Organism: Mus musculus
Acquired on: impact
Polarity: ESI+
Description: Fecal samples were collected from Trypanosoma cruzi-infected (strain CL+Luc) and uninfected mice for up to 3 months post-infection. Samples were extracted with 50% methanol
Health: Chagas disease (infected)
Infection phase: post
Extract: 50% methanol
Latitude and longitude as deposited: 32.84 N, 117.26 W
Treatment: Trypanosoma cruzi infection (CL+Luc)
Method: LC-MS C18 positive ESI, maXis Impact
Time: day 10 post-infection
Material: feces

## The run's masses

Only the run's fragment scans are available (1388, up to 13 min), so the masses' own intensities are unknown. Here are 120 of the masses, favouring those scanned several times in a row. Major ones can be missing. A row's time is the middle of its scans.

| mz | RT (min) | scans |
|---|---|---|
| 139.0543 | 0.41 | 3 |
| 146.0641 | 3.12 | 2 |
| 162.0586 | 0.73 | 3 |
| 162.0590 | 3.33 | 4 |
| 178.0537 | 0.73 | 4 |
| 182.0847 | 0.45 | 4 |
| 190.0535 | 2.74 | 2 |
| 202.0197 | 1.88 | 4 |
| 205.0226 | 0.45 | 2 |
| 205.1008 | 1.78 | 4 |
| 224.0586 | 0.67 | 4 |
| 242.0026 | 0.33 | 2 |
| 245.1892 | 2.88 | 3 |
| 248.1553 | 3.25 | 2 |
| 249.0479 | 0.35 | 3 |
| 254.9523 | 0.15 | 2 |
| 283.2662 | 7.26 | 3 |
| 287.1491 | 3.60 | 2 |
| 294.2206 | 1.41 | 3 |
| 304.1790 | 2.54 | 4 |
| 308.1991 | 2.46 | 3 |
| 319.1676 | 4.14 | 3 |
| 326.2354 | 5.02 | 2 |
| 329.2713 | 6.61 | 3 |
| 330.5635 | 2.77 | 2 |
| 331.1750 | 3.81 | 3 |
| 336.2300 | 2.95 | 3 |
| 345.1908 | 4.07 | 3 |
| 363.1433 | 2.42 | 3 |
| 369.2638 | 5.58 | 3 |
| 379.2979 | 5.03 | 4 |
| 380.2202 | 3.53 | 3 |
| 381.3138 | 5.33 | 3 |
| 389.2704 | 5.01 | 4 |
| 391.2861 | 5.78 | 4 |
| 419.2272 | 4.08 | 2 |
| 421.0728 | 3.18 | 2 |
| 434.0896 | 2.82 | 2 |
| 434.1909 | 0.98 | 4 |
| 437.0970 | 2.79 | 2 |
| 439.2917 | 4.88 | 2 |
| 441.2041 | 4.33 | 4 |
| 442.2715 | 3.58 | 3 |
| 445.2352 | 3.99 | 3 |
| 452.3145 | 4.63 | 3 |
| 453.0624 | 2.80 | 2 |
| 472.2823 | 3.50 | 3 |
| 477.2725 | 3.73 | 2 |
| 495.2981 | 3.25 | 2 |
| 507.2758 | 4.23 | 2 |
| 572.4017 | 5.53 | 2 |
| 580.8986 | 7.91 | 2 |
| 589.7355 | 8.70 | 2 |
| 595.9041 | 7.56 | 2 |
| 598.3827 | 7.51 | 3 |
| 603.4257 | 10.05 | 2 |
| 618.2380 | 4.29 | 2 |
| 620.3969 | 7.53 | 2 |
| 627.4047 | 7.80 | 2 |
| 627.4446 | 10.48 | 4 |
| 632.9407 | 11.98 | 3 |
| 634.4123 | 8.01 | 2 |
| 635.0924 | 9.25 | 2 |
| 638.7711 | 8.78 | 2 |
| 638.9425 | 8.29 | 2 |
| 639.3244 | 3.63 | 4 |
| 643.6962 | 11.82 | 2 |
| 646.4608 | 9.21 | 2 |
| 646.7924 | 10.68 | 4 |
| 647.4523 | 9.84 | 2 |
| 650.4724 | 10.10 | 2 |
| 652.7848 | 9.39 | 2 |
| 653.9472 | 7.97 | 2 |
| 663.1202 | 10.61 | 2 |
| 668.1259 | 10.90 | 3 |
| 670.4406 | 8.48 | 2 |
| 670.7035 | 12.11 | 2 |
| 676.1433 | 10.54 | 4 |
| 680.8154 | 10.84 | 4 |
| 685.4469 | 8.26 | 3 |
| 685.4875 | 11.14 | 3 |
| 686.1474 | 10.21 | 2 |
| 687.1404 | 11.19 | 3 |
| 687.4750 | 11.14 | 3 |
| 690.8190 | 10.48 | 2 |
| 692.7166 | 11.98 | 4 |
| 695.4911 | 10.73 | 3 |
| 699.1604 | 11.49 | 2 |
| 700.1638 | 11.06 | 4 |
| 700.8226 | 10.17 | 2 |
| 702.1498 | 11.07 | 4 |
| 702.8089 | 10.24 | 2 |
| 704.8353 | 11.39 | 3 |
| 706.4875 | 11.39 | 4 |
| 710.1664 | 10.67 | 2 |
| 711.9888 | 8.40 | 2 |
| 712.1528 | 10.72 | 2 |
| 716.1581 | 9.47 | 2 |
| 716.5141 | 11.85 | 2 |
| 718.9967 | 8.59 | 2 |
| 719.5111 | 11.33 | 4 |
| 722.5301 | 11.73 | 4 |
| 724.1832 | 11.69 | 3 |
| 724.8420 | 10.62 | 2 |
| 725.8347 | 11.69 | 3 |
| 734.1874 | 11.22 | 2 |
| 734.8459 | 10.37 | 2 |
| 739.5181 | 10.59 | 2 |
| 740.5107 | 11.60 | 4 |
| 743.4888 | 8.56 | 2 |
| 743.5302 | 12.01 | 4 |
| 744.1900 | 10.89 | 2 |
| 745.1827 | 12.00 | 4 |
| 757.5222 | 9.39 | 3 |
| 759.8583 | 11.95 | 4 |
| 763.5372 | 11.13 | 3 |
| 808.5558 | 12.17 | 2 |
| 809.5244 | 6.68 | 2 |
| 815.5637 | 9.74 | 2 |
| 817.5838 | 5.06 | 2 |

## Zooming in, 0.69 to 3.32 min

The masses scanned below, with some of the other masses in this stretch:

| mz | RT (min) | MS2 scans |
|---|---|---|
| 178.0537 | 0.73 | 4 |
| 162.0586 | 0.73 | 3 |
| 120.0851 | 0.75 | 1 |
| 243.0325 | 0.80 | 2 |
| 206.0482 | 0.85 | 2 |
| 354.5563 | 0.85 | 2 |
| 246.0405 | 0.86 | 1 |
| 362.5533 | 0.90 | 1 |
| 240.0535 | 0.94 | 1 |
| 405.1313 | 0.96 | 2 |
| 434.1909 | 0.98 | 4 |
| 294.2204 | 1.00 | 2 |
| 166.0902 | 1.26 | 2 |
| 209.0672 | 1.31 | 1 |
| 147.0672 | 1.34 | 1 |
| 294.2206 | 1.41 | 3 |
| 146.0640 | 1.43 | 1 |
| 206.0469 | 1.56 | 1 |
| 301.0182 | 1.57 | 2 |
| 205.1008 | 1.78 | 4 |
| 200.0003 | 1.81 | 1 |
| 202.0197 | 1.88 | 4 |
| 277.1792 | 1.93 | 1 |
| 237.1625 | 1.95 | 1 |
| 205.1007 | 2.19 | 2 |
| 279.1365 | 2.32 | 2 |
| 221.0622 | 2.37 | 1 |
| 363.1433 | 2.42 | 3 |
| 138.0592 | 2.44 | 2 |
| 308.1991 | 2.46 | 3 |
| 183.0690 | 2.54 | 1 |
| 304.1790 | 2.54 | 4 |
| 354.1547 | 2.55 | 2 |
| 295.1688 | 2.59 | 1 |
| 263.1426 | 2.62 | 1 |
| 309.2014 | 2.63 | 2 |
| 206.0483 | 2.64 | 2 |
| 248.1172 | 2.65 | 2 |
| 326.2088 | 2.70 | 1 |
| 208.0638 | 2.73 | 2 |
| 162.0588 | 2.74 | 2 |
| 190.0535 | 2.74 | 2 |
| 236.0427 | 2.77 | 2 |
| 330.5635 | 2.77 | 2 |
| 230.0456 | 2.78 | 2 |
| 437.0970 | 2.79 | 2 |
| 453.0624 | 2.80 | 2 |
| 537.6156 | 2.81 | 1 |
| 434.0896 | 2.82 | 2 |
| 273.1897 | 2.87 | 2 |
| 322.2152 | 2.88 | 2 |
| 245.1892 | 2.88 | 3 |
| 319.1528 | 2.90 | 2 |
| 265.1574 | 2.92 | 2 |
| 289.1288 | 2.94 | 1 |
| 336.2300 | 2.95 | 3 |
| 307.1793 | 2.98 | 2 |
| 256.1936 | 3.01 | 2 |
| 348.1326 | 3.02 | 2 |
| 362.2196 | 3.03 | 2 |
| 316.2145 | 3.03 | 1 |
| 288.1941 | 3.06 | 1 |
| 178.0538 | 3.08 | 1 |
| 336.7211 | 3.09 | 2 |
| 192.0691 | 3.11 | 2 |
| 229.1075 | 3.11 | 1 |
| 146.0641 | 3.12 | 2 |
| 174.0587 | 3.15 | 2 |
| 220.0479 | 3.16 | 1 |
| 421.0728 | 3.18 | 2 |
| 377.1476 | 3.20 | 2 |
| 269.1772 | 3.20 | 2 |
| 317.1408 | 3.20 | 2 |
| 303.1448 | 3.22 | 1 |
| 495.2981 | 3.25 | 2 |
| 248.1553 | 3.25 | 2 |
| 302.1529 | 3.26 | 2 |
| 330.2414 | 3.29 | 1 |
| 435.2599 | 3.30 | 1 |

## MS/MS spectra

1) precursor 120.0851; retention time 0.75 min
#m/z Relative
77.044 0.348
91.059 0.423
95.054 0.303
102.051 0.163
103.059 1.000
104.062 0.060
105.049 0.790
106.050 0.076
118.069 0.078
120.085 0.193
Tentative composition C5H14NS+. The call may need more than this one scan. (p = 0.78).
Peaks: 91.059: C4H11S+ (CH3N lost); 103.059: C5H11S+ (NH3 lost); 120.085: precursor

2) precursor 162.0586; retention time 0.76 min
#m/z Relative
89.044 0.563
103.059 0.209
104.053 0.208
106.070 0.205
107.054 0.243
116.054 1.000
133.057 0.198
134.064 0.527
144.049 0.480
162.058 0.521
Tentative composition C6H12NO2S+. A better scan would help confirm this. (p = 0.85).
Peaks: 89.044: C4H9S+ (C2H3NO2 lost); 103.059: C5H11S+ (CHNO2 lost); 104.053: C4H10NS+ (C2H2O2 lost); 106.070: C4H12NS+ (C2O2 lost); 107.054: C4H11OS+ (C2HNO lost); 116.054: C5H10NS+ (CH2O2 lost); 134.064: C5H12NOS+ (CO lost); 144.049: C6H10NOS+ (H2O lost); 162.058: precursor

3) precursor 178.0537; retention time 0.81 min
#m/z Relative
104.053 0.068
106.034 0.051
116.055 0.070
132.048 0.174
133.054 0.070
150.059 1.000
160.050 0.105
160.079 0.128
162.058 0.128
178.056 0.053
Tentatively N-formyl-l-methionine, CSCCC(NC=O)C(=O)O (C6H11NO3S, [M+H]+). (p = 0.60).
Peaks: 104.053: C4H10NS+ (C2H2O3 lost); 106.034: C3H8NOS+ (C3H4O2 lost); 116.055: C5H10NS+ (CH2O3 lost); 132.048: C5H10NOS+ (CH2O2 lost); 150.059: C5H12NO2S+ (CO lost); 178.056: precursor
Candidates for C6H11NO3S [M+H]+, with the chance of each: N-formyl-l-methionine, CSCCC(NC=O)C(=O)O, p=60%; something else, p=40%

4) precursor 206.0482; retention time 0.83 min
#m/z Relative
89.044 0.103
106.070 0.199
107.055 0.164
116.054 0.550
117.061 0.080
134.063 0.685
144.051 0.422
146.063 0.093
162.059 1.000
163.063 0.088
Tentative composition C7H12NO4S+. A better scan would help confirm this. (p = 0.50).
Peaks: 106.070: C4H12NS+ (C3O4 lost); 116.054: C5H10NS+ (C2H2O4 lost); 134.063: C5H12NOS+ (C2O3 lost); 162.059: C6H12NO2S+ (CO2 lost)

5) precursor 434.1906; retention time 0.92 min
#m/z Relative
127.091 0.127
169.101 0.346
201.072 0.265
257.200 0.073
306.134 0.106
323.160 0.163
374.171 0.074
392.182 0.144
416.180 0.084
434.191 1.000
C17H32N5O4S2+; most likely C17H31N5O4S2 as [M+H]+. No structure assigned. A better scan would help confirm this. (p = 0.79).
Peaks: 169.101: C13H13+; 323.160: C12H27N4O2S2+; 374.171: C15H28N5O2S2+ (C2H4O2 lost); 392.182: C15H30N5O3S2+ (C2H2O lost); 416.180: C17H30N5O3S2+ (H2O lost); 434.191: precursor

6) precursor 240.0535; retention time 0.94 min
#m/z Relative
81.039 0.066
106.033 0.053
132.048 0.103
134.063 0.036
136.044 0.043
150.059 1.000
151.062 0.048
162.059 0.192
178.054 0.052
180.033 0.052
Candidate ion formulas, none certain: C7H14NO6S+, score 0.39.

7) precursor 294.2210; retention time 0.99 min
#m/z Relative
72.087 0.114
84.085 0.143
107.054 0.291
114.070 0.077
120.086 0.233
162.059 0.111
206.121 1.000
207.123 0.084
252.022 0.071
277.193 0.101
Tentative composition C16H28N3O2+. Some main peaks are unassigned, so the spectrum may be mixed.

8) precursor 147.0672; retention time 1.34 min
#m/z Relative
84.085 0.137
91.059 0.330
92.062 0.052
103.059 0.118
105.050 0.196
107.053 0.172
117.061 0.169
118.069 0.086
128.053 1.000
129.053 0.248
Tentative composition C6H12NOS+. The selected precursor is its M+1 isotope peak. (p = 0.55)

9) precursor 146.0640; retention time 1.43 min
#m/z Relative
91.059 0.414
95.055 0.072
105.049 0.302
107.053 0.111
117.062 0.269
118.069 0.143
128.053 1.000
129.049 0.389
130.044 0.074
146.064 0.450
C6H12NOS+; most likely C6H11NOS as [M+H]+. No structure assigned. A better scan would help confirm this. (p = 0.82).
Peaks: 91.059: C4H11S+ (C2HNO lost); 107.053: C4H11OS+ (C2HN lost); 118.069: C5H12NS+ (CO lost); 128.053: C6H10NS+ (H2O lost); 146.064: precursor

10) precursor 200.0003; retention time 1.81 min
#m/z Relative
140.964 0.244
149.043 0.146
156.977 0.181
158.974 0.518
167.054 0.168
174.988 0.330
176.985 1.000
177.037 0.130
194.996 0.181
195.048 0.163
Reads as inorganic or metal-containing ion. (p = 0.80)

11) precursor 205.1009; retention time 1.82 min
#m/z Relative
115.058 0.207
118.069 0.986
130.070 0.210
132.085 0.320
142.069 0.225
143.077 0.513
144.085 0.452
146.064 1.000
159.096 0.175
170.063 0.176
C11H13N2O2+; most likely C11H12N2O2 as [M+H]+. No structure assigned. Some main peaks are unassigned, so the spectrum may be mixed.

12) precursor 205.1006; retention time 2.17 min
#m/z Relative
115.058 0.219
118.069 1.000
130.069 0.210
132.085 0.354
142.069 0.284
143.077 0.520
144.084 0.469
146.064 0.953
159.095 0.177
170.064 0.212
C11H13N2O2+; most likely C11H12N2O2 as [M+H]+. No structure assigned. Some main peaks are unassigned, so the spectrum may be mixed.

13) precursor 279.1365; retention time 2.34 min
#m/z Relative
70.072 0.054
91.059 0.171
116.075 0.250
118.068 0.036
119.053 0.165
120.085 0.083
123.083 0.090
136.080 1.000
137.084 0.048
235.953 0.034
The ion is C14H19N2O4+. A better scan would help confirm this. Some main peaks are unassigned, so the spectrum may be mixed.

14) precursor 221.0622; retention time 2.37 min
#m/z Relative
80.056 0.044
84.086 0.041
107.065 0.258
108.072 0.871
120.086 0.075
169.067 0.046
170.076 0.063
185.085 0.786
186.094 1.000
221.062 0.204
Tentative composition C9H15Cl2N2+. A better scan would help confirm this. (p = 0.74).
Peaks: 185.085: C9H14ClN2+ (HCl lost); 221.062: precursor

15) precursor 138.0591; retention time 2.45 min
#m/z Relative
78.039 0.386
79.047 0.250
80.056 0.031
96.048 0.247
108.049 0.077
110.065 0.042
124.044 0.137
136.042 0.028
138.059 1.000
Losses from the precursor: CO to 110.065, CH2O to 108.049, C2H2O to 96.048, C2H4O2 to 78.039.

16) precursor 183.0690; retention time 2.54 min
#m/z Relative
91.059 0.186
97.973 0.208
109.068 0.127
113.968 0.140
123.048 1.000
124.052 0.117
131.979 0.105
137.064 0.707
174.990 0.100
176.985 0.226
Candidate ion formulas, none certain: C6H15O4S+, score 0.14. Losses from the precursor: CH2O2 to 137.064, C2H4O2 to 123.048, C2H2O3 to 109.068.

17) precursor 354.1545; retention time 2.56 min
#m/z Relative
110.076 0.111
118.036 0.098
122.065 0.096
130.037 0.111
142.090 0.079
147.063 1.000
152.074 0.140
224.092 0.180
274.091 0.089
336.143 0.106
Losses from the precursor: H2O to 336.143.

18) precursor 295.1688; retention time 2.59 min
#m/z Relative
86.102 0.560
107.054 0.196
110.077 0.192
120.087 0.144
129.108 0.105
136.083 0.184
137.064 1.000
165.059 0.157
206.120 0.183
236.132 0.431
The ion is C15H23N2O4+. A better scan would help confirm this. Some main peaks are unassigned, so the spectrum may be mixed.

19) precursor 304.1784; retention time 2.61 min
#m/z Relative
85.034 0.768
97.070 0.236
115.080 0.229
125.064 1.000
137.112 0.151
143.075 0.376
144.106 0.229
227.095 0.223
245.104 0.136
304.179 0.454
The ion is C14H26NO6+. Some main peaks are unassigned, so the spectrum may be mixed.

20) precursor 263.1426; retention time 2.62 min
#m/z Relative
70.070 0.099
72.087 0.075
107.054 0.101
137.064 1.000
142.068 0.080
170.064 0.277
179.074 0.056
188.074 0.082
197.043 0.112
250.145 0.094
Candidate ion formulas, none certain: C11H23N2O3S+, score 0.29.

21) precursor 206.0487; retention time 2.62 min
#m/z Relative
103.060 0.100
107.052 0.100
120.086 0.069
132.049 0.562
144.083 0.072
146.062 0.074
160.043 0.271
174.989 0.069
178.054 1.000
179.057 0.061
C7H12NO4S+; most likely C7H11NO4S as [M+H]+. No structure assigned. A better scan would help confirm this. (p = 0.80).
Peaks: 107.052: C4H11OS+ (C3HNO3 lost); 132.049: C5H10NOS+ (C2H2O3 lost); 160.043: C6H10NO2S+ (CH2O2 lost); 178.054: C6H12NO3S+ (CO lost)

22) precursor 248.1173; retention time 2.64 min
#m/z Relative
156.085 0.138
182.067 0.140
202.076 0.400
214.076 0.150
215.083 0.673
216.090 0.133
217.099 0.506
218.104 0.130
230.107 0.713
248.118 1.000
Losses from the precursor: H2O to 230.107, C2H6O to 202.076.

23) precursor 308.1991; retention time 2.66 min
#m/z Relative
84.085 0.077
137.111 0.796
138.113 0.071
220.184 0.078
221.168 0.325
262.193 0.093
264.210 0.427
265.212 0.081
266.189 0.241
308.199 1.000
Tentative composition C16H26N3O3+. A better scan would help confirm this.

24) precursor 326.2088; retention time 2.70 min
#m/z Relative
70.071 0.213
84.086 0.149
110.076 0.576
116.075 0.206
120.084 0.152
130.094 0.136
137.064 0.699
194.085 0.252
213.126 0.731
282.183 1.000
C16H28N3O4+; most likely C16H27N3O4 as [M+H]+. No structure assigned.

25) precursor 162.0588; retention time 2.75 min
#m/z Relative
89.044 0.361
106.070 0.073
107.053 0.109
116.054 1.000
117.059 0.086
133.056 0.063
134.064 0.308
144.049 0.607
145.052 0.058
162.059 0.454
Tentative composition C6H12NO2S+. A better scan would help confirm this. (p = 0.87).
Peaks: 89.044: C4H9S+ (C2H3NO2 lost); 106.070: C4H12NS+ (C2O2 lost); 107.053: C4H11OS+ (C2HNO lost); 116.054: C5H10NS+ (CH2O2 lost); 134.064: C5H12NOS+ (CO lost); 144.049: C6H10NOS+ (H2O lost); 162.059: precursor

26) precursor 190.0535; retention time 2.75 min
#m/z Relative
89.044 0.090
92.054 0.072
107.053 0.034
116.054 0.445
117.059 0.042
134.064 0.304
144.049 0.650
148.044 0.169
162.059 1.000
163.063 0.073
Reads as metal adduct ion. (p = 0.68)

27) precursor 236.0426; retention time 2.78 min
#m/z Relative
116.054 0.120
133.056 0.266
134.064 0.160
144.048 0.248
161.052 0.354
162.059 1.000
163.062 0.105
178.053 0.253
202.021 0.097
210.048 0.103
Candidate ion formulas, none certain: C8H14NO3S2+, score 0.44.

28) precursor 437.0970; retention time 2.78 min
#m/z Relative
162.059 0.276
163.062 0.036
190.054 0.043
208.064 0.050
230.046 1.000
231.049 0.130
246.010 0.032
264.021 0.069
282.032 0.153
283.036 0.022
Tentative composition C20H18N2NaO8+. (p = 0.87)

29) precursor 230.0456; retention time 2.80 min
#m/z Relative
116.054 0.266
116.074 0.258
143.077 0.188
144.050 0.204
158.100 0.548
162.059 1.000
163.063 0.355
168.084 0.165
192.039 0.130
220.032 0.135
Tentative composition C7H13NNaO4S+. This ion alone may not settle the call. Some main peaks are unassigned, so the spectrum may be mixed.

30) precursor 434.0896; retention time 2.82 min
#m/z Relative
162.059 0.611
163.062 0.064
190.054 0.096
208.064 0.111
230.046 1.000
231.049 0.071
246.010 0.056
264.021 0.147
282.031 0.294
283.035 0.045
Candidate ion formulas, none certain: C15H20N3O10S+, score 0.13.

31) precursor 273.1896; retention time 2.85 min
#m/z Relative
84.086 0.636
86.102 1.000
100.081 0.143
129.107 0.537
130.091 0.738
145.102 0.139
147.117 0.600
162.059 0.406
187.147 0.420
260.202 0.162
No confident match or formula.

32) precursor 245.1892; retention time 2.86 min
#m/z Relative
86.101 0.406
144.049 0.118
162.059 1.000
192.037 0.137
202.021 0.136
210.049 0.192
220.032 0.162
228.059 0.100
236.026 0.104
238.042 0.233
Tentative composition C12H25N2O3+. A better scan would help confirm this. Some main peaks are unassigned, so the spectrum may be mixed.

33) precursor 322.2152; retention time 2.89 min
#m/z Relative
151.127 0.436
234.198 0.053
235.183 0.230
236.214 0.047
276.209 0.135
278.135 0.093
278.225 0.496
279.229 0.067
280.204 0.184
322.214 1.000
Candidate ion formulas, none certain: C15H33NO4P+, score 0.13. Losses from the precursor: C2H2O to 280.204, CO2 to 278.225, CH2O2 to 276.209.

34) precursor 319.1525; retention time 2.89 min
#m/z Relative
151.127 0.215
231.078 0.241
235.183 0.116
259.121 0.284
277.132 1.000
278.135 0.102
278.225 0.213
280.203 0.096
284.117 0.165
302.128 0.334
Tentative composition C14H19N6O3+. A better scan would help confirm this. (p = 0.74).
Peaks: 231.078: C12H11N2O3+ (C2H8N4 lost); 259.121: C13H15N4O2+ (CH4N2O lost); 277.132: C13H17N4O3+ (CH2N2 lost); 284.117: C14H14N5O2+ (H2O + NH3 lost); 302.128: C14H16N5O3+ (NH3 lost)

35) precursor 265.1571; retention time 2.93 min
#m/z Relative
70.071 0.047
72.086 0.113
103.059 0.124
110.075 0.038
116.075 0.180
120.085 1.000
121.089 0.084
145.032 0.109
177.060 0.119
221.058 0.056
C14H21N2O3+; most likely C14H20N2O3 as [M+H]+. No structure assigned. Some main peaks are unassigned, so the spectrum may be mixed.

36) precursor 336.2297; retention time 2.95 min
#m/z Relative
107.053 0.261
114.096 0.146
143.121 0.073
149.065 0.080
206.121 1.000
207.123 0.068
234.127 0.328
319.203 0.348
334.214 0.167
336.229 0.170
Tentative composition C18H30N3O3+. Some main peaks are unassigned, so the spectrum may be mixed.

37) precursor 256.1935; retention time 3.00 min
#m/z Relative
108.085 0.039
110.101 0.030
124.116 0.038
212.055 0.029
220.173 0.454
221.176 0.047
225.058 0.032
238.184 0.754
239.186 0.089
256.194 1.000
The ion is C14H26NO3+. A better scan would help confirm this.

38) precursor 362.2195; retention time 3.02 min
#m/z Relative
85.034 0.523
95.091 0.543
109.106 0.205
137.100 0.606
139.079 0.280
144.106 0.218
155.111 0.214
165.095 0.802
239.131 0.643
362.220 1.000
Tentative composition C17H32NO7+. Some main peaks are unassigned, so the spectrum may be mixed.

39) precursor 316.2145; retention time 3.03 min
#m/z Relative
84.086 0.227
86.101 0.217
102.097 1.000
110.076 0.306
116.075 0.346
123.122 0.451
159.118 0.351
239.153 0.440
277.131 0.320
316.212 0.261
Tentative composition C16H30NO5+. A better scan would help confirm this. Some main peaks are unassigned, so the spectrum may be mixed.

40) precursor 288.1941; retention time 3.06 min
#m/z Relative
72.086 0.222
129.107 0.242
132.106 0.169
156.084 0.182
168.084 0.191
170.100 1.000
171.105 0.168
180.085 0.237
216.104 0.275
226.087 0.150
Tentative composition C13H26N3O4+. A better scan would help confirm this. Some main peaks are unassigned, so the spectrum may be mixed.

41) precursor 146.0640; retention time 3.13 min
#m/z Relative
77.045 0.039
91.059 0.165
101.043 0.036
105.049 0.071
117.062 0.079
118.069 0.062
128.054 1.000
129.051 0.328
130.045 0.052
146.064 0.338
C6H12NOS+; most likely C6H11NOS as [M+H]+. No structure assigned. A better scan would help confirm this. (p = 0.82).
Peaks: 91.059: C4H11S+ (C2HNO lost); 118.069: C5H12NS+ (CO lost); 128.054: C6H10NS+ (H2O lost); 146.064: precursor

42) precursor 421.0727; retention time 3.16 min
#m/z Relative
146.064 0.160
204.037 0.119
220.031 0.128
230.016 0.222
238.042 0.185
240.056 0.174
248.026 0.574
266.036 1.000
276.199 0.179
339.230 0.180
Candidate ion formulas, none certain: C18H17N2O8S+, score 0.09.

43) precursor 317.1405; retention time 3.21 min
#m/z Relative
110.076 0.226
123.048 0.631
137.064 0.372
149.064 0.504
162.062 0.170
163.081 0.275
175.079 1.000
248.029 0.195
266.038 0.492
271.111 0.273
Tentative composition C18H21O5+. A better scan would help confirm this. Some main peaks are unassigned, so the spectrum may be mixed.

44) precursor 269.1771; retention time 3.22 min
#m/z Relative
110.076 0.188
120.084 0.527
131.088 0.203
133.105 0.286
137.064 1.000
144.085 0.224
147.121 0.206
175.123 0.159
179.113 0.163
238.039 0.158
Tentative composition C15H25O4+. A better scan would help confirm this. Some main peaks are unassigned, so the spectrum may be mixed.

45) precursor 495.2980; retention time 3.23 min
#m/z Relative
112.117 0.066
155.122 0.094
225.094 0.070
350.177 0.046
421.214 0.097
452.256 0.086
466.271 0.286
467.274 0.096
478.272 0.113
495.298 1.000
C28H39N4O4+; most likely C28H38N4O4 as [M+H]+. No structure assigned. (p = 0.77).
Peaks: 225.094: C15H13O2+; 350.177: C22H24NO3+; 421.214: C25H29N2O4+ (C3H10N2 lost); 452.256: C26H34N3O4+ (C2H5N lost); 466.271: C27H36N3O4+ (CH3N lost); 478.272: C28H36N3O4+ (NH3 lost); 495.298: precursor
Candidates for C28H38N4O4 [M+H]+, with the chance of each: O=C1CC2NCCCNCCCCN(CCCN1)C(=O)CCc1ccc(O)c(c1)Oc1ccc2cc1 (in silico), p=17%; something else, p=83%

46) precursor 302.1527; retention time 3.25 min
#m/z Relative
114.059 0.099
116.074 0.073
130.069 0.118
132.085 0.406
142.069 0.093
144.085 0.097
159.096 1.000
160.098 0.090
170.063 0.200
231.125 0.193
Tentative composition C16H20N3O3+. A better scan would help confirm this. Some main peaks are unassigned, so the spectrum may be mixed.

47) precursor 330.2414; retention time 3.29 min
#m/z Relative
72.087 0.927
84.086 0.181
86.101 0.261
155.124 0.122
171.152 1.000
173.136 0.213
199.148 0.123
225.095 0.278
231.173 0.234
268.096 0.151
Tentative composition C16H32N3O4+. Some main peaks are unassigned, so the spectrum may be mixed.

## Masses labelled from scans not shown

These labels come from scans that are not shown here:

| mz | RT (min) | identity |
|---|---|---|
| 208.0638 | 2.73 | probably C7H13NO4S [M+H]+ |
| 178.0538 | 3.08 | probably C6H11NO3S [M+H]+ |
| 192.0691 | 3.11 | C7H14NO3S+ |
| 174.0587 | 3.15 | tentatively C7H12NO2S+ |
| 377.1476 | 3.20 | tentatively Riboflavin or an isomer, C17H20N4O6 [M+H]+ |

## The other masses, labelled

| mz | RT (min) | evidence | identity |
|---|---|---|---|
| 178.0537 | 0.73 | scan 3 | tentatively N-formyl-l-methionine, C6H11NO3S [M+H]+ |
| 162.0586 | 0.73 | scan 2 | tentatively C6H12NO2S+ |
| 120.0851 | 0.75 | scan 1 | tentatively C5H14NS+ |
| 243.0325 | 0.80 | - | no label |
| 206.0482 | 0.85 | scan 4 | tentatively C7H12NO4S+ |
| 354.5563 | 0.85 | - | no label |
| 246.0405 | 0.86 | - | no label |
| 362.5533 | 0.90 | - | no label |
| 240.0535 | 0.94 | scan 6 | no label |
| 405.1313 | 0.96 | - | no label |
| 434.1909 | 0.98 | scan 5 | probably C17H31N5O4S2 [M+H]+ |
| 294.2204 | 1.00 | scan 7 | tentatively C16H28N3O2+ (the spectrum may be mixed) |
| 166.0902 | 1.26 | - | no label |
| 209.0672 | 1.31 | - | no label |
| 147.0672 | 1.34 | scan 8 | perhaps an isotope peak of C6H12NOS+ |
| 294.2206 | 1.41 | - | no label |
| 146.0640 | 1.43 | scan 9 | probably C6H11NOS [M+H]+ |
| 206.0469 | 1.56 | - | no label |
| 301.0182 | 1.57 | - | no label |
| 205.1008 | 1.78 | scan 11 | probably C11H12N2O2 [M+H]+ (the spectrum may be mixed) |
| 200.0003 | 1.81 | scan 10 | probably an inorganic or metal-containing ion |
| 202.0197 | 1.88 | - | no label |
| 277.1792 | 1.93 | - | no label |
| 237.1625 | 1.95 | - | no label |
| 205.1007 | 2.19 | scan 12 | probably C11H12N2O2 [M+H]+ (the spectrum may be mixed) |
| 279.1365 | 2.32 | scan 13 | probably C14H19N2O4+ (the spectrum may be mixed) |
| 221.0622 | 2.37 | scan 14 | tentatively C9H15Cl2N2+ |
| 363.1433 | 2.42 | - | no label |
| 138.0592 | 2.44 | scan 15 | no label |
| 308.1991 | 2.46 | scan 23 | tentatively C16H26N3O3+ |
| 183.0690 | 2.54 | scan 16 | no label |
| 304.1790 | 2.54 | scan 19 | probably C14H26NO6+ (the spectrum may be mixed) |
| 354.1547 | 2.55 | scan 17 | no label |
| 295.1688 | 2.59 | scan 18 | probably C15H23N2O4+ (the spectrum may be mixed) |
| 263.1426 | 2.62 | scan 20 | no label |
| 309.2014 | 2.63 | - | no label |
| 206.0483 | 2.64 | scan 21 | probably C7H11NO4S [M+H]+ |
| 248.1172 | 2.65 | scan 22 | no label |
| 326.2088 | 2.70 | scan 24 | probably C16H27N3O4 [M+H]+ |
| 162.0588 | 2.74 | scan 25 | tentatively C6H12NO2S+ |
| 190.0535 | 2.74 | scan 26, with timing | probably [M+H-H2O]+ of the molecule that gives 208.0638 (C7H13NO4S) |
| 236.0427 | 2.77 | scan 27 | no label |
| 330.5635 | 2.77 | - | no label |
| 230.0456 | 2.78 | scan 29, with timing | probably [M+Na]+ of the molecule that gives 208.0638 (C7H13NO4S) |
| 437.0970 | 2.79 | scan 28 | tentatively C20H18N2NaO8+ |
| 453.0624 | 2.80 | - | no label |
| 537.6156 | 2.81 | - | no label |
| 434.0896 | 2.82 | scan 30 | no label |
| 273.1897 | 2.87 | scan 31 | no label |
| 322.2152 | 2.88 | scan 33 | no label |
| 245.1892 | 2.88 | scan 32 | tentatively C12H25N2O3+ (the spectrum may be mixed) |
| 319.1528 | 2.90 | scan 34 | tentatively C14H19N6O3+ |
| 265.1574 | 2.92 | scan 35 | probably C14H20N2O3 [M+H]+ (the spectrum may be mixed) |
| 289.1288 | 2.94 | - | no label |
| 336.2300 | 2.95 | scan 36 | tentatively C18H30N3O3+ (the spectrum may be mixed) |
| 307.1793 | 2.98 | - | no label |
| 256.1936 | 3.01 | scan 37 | probably C14H26NO3+ |
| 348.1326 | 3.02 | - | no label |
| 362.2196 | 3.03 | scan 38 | tentatively C17H32NO7+ (the spectrum may be mixed) |
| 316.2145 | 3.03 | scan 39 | tentatively C16H30NO5+ (the spectrum may be mixed) |
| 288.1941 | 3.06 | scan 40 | tentatively C13H26N3O4+ (the spectrum may be mixed) |
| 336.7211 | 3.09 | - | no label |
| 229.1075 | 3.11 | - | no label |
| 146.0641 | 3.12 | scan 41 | probably C6H11NOS [M+H]+ |
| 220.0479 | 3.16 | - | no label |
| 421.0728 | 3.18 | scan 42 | no label |
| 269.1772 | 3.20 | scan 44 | tentatively C15H25O4+ (the spectrum may be mixed) |
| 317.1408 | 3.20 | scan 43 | tentatively C18H21O5+ (the spectrum may be mixed) |
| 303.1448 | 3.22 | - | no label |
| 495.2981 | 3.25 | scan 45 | probably C28H38N4O4 [M+H]+ |
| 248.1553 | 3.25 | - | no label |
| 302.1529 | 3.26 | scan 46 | tentatively C16H20N3O3+ (the spectrum may be mixed) |
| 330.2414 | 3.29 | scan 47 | tentatively C16H32N3O4+ (the spectrum may be mixed) |
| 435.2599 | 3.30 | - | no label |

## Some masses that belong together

- At 2.73 min, 3 masses probably come from one molecule, C7H13NO4S: 208.0638 [M+H]+, 230.0456 [M+Na]+ and 190.0535 [M+H-H2O]+.